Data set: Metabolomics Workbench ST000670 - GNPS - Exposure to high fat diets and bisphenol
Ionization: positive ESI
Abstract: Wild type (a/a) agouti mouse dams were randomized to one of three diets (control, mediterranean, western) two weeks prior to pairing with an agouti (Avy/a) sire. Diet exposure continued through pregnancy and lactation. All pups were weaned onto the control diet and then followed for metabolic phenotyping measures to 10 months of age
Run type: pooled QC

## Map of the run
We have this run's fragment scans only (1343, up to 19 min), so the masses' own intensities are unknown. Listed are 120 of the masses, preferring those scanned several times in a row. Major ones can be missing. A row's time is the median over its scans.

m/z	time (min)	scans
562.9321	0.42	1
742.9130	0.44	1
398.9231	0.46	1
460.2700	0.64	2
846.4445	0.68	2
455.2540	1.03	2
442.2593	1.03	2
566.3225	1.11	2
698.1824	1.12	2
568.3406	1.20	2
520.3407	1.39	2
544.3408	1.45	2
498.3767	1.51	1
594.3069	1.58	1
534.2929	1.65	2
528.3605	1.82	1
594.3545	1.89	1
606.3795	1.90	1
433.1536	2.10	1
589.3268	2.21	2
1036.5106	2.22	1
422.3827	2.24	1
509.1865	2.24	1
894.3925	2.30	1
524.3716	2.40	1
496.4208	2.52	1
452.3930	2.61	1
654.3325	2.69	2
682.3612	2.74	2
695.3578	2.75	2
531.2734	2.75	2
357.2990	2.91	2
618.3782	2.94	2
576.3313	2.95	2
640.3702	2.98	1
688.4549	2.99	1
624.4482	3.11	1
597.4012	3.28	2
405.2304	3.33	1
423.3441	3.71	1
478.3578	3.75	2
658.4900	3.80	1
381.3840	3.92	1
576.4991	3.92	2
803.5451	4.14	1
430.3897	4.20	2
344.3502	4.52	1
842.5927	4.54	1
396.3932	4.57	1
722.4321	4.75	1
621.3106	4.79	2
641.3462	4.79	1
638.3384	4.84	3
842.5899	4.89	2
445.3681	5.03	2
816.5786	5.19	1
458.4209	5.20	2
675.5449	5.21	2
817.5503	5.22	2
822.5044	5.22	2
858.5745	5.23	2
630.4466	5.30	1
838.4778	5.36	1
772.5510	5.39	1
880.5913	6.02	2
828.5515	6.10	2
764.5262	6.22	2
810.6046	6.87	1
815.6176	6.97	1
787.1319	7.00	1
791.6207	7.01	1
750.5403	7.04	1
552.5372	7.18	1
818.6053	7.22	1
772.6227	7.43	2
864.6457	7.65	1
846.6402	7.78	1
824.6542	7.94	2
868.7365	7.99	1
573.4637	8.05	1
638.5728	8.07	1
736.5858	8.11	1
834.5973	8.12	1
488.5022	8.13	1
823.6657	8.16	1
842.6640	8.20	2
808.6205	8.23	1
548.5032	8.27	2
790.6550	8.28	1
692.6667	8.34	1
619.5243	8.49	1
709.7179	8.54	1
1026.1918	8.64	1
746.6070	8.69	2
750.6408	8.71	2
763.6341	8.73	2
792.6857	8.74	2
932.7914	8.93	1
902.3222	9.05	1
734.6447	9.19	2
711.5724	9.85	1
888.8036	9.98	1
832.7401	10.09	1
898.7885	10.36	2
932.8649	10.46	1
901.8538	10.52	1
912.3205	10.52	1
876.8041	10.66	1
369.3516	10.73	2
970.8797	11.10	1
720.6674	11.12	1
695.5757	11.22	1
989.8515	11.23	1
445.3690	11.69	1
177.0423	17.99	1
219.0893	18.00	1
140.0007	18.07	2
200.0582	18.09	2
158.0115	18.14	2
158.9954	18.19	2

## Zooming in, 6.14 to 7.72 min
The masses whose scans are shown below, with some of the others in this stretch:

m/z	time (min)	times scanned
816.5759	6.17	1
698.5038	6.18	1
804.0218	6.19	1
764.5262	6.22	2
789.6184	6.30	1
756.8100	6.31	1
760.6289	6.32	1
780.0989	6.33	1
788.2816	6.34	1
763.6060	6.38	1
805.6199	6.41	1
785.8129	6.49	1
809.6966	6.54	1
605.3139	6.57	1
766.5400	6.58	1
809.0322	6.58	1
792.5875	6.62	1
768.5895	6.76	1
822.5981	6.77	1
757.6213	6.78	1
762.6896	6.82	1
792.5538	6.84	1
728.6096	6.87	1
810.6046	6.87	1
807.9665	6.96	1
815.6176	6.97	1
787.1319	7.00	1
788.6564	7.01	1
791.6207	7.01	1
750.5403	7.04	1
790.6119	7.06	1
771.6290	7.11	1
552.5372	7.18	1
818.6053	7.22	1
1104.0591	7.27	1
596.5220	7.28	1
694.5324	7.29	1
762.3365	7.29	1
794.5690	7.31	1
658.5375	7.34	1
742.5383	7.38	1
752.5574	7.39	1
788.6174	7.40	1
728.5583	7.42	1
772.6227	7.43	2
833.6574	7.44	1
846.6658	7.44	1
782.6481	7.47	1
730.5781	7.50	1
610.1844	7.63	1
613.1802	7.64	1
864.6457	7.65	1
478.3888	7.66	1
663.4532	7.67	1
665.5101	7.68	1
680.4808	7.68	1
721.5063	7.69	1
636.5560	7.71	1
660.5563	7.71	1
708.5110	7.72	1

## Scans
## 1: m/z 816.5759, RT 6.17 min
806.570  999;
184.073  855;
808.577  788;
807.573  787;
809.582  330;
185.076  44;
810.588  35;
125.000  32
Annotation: Ion formula probably C44H83NO10P+. The call may need more than this one scan. Much of the strong signal is not assigned to this ion.

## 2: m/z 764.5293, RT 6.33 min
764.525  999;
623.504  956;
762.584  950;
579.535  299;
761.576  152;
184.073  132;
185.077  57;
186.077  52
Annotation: Ion formula probably C43H75NO8P+. This scan alone may not settle the call.
Assigned peaks:
764.525: precursor
623.504: C41H67O4+ (loss of C2H8NO4P)
579.535: C37H71O4+ (loss of C6H4NO4P)
186.077: C8H12NO4+
184.073: C5H15NO4P+

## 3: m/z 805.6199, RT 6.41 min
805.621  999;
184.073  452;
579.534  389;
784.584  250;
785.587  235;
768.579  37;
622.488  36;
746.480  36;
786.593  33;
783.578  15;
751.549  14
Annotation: Likely formula C47H85N2O6P ([M+H]+, ion C47H86N2O6P+).

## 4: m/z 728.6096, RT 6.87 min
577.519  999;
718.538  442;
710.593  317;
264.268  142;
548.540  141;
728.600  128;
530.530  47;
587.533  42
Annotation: Ion formula probably C42H82NO8+.
Assigned peaks:
728.600: precursor
710.593: C42H80NO7+ (loss of H2O)
577.519: C37H69O4+ (loss of C5H13NO4)
548.540: C36H70NO2+ (loss of C6H12O6)
530.530: C36H68NO+ (loss of C6H14O7)
264.268: C18H34N+

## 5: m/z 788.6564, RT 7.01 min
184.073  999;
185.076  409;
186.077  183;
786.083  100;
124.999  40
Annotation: Level 3: PC O-37:1 | C45H90NO7P | [M+H]+.
Assigned peaks:
184.073: C5H15NO4P+

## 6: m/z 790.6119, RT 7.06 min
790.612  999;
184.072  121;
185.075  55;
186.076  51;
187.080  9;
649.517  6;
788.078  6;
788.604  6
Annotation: Ion formula probably C45H86NNaO6P+. Another ion of the same compound would help confirm this.

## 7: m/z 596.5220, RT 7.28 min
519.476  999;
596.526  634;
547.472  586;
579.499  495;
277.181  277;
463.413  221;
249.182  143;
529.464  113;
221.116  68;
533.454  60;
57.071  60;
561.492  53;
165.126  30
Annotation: Ion formula probably C36H70NO5+.
Assigned peaks:
596.526: precursor
579.499: C36H67O5+ (loss of NH3)
561.492: C36H65O4+ (loss of H2O + NH3)
547.472: C35H63O4+
533.454: C34H61O4+
529.464: C35H61O3+
519.476: C34H63O3+ (loss of C2H7NO2)
463.413: C30H55O3+ (loss of C6H15NO2)
277.181: C17H25O3+
221.116: C13H17O3+
57.071: C4H9+

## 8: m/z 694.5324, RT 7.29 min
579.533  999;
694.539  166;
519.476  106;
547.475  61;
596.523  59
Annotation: Ion formula C37H77NO8P+; adduct and structure open.

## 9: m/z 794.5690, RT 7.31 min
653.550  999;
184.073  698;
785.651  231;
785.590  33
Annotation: Ion formula probably C45H81NO8P+. Likely class: Glycerophospholipids.
Assigned peaks:
653.550: C43H73O4+ (loss of C2H8NO4P)
184.073: C5H15NO4P+

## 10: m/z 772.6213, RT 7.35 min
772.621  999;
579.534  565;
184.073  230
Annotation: Ion formula probably C44H87NO7P+. This scan alone may not settle the call.
Assigned peaks:
772.621: precursor
579.534: C37H71O4+ (loss of C7H16NO3P)
184.073: C5H15NO4P+

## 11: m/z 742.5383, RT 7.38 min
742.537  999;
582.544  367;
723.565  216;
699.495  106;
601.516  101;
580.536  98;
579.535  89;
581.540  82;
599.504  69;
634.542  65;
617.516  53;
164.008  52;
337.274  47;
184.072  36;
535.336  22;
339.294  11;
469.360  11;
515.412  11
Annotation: Ion formula C39H78NNaO8P+; adduct and structure open.
Assigned peaks:
742.537: precursor
699.495: C37H73NaO8P+ (loss of C2H5N)
601.516: C37H70NaO4+ (loss of C2H8NO4P)
582.544: C36H72NO4+ (loss of C3H6NaO4P)
164.008: C2H8NNaO4P+

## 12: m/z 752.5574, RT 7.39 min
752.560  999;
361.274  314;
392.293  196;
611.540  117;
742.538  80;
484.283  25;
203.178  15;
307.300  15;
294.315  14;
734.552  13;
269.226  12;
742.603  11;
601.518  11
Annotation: Ion formula C43H79NO7P+; adduct and structure open.
Assigned peaks:
752.560: precursor
734.552: C43H77NO6P+ (loss of H2O)
611.540: C41H71O3+ (loss of C2H8NO4P)
484.283: C25H43NO6P+
361.274: C23H37O3+
307.300: C21H39O+
294.315: C20H40N+
203.178: C15H23+

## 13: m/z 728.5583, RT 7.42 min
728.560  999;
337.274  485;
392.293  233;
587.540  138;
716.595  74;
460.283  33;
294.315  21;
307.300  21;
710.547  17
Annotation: A weak lead: PE O-36:3, C41H78NO7P, [M+H]+.
Assigned peaks:
728.560: precursor
587.540: C39H71O3+ (loss of C2H8NO4P)
460.283: C23H43NO6P+
337.274: C21H37O3+
307.300: C21H39O+
294.315: C20H40N+

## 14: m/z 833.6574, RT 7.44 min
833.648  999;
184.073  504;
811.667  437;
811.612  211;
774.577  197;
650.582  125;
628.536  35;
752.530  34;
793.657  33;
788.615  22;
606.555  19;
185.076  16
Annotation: Ion formula C47H91N2NaO6P+; adduct and structure open. Likely class: Sphingolipids.
Assigned peaks:
833.648: precursor
774.577: C44H82NNaO6P+ (loss of C3H9N)
628.536: C35H76NNaO4P+

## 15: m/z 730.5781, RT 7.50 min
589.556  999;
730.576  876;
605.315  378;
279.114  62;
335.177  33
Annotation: Ion formula probably C41H81NO7P+.
Assigned peaks:
730.576: precursor
589.556: C39H73O3+ (loss of C2H8NO4P)
279.114: C15H20O3P+

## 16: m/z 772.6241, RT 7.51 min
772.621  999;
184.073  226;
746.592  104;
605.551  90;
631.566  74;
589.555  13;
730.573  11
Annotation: [M+H]+ of PC O-36:2, C44H86NO7P (rule-based lipid annotation). Sum composition; the individual chains are not resolved.
Assigned peaks:
772.621: precursor
730.573: C41H81NO7P+ (loss of C3H6)
631.566: C41H75O4+
605.551: C39H73O4+ (loss of C5H14NO3P)
589.555: C39H73O3+ (loss of C5H14NO4P)
184.073: C5H15NO4P+

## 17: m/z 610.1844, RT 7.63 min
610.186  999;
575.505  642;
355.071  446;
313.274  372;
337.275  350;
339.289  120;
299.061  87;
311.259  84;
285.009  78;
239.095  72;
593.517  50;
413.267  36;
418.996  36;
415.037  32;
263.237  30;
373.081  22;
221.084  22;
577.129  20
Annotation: Likely siloxane background ion.

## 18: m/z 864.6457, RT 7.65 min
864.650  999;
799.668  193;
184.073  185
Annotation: Ion formula probably C50H91NO8P+. This scan alone may not settle the call.

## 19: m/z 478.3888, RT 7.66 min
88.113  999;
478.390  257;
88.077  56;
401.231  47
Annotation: Ion formula probably C29H52NO4+.
Assigned peaks:
478.390: precursor
88.113: C5H14N+
88.077: C4H10NO+

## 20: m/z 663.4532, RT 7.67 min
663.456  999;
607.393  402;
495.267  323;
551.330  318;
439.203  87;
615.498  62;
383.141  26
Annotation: Putatively Tris(2,4-di-tert-butylphenyl)phosphate (C42H63O4P, [M+H]+): C(C)(C)(C)c1cc(C(C)(C)C)ccc1OP(=O)(Oc1ccc(C(C)(C)C)cc1C(C)(C)C)Oc1ccc(C(C)(C)C)cc1C(C)(C)C.
Assigned peaks:
663.456: precursor
607.393: C38H56O4P+ (loss of C4H8)
551.330: C34H48O4P+ (loss of C8H16)
495.267: C30H40O4P+ (loss of C12H24)
439.203: C26H32O4P+
383.141: C22H24O4P+

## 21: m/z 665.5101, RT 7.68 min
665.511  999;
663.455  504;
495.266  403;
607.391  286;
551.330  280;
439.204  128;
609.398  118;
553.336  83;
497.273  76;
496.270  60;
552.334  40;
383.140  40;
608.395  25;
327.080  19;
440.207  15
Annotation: Ion formula C41H70NaO5+; adduct and structure open. Another ion of the same compound would help confirm this. Much of the strong signal is not assigned to this ion.

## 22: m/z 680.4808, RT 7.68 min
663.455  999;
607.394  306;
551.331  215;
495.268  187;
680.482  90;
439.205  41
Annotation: Appears at about the same time as scan 20, and together they fit one molecule, C42H63O4P, as [M+H]+ there and [M+NH4]+ here. [M+NH4]+ of C42H63O4P, probably Tris(2,4-di-tert-butylphenyl)phosphate, CC(C)(C)c1ccc(OP(=O)(Oc2ccc(C(C)(C)C)cc2C(C)(C)C)Oc2ccc(C(C)(C)C)cc2C(C)(C)C)c(C(C)(C)C)c1.
Assigned peaks:
680.482: precursor
663.455: C42H64O4P+ (loss of NH3)
607.394: C38H56O4P+ (loss of C4H11N)
551.331: C34H48O4P+ (loss of C8H19N)
495.268: C30H40O4P+ (loss of C12H27N)
439.205: C26H32O4P+
Possible structures for C42H63O4P [M+NH4]+ (probability):
Tris(2,4-di-tert-butylphenyl)phosphate, CC(C)(C)c1ccc(OP(=O)(Oc2ccc(C(C)(C)C)cc2C(C)(C)C)Oc2ccc(C(C)(C)C)cc2C(C)(C)C)c(C(C)(C)C)c1: 0.73
tris(3,5-ditert-butylphenyl) phosphate, CC(C)(C)c1cc(OP(=O)(Oc2cc(C(C)(C)C)cc(C(C)(C)C)c2)Oc2cc(C(C)(C)C)cc(C(C)(C)C)c2)cc(C(C)(C)C)c1: 0.04
other: 0.23

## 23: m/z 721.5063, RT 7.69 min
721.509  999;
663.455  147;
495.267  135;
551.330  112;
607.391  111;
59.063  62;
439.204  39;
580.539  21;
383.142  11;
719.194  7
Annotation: Ion formula probably C44H70N2O4P+. Another ion of the same compound would help confirm this.
Assigned peaks:
721.509: precursor
663.455: C42H64O4P+ (loss of C2H6N2)
607.391: C38H56O4P+ (loss of C6H14N2)
551.330: C34H48O4P+ (loss of C10H22N2)
495.267: C30H40O4P+
439.204: C26H32O4P+

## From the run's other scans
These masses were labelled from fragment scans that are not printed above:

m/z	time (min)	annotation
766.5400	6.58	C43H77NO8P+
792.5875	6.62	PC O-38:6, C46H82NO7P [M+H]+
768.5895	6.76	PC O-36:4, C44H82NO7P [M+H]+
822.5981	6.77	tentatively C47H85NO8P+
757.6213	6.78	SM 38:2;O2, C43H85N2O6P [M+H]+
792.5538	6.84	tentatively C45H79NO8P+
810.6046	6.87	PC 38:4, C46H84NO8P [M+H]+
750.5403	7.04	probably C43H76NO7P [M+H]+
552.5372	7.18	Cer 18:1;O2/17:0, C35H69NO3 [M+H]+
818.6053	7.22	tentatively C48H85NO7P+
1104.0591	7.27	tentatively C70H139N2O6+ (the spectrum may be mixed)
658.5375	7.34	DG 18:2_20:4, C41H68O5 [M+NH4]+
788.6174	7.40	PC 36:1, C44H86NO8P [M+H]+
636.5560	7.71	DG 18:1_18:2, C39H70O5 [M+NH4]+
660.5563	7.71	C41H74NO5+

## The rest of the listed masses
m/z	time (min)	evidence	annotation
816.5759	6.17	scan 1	tentatively C44H83NO10P+ (the spectrum may be mixed)
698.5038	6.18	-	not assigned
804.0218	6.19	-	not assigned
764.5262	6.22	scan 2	tentatively C43H75NO8P+
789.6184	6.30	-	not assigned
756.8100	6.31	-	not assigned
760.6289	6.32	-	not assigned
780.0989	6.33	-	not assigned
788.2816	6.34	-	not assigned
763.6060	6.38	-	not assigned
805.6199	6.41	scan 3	probably C47H85N2O6P [M+H]+
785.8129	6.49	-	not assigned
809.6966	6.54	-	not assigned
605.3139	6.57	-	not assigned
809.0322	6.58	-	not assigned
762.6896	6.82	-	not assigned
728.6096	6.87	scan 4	tentatively C42H82NO8+
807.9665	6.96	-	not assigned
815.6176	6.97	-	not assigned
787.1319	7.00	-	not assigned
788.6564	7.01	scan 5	PC O-37:1, C45H90NO7P [M+H]+
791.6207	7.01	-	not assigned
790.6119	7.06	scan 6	tentatively C45H86NNaO6P+
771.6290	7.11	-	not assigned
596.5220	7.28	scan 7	tentatively C36H70NO5+
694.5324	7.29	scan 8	probably C37H77NO8P+
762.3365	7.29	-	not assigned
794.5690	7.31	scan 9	tentatively C45H81NO8P+
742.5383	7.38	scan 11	C39H78NNaO8P+
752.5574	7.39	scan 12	C43H79NO7P+
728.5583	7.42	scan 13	tentatively PE O-36:3, C41H78NO7P [M+H]+
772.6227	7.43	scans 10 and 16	PC O-36:2, C44H86NO7P [M+H]+
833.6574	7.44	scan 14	C47H91N2NaO6P+
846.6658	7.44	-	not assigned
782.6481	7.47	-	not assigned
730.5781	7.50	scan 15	tentatively C41H81NO7P+
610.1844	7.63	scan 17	probably a siloxane background ion
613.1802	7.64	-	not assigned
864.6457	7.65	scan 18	tentatively C50H91NO8P+
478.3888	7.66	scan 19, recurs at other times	tentatively C29H52NO4+ (perhaps background, or a peak's tail)
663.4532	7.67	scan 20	putatively Tris(2,4-di-tert-butylphenyl)phosphate, C42H63O4P [M+H]+, usually a lab contaminant
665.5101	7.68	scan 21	probably C41H70NaO5+ (the spectrum may be mixed)
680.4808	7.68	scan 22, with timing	probably [M+NH4]+ of the molecule that gives 663.4532 (putatively Tris(2,4-di-tert-butylphenyl)phosphate), usually a lab contaminant
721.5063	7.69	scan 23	tentatively C44H70N2O4P+
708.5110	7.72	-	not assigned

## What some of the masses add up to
- At 7.67 min, 2 masses probably come from one molecule, putatively Tris(2,4-di-tert-butylphenyl)phosphate (C42H63O4P), usually a lab contaminant: 663.4532 [M+H]+ and 680.4808 [M+NH4]+.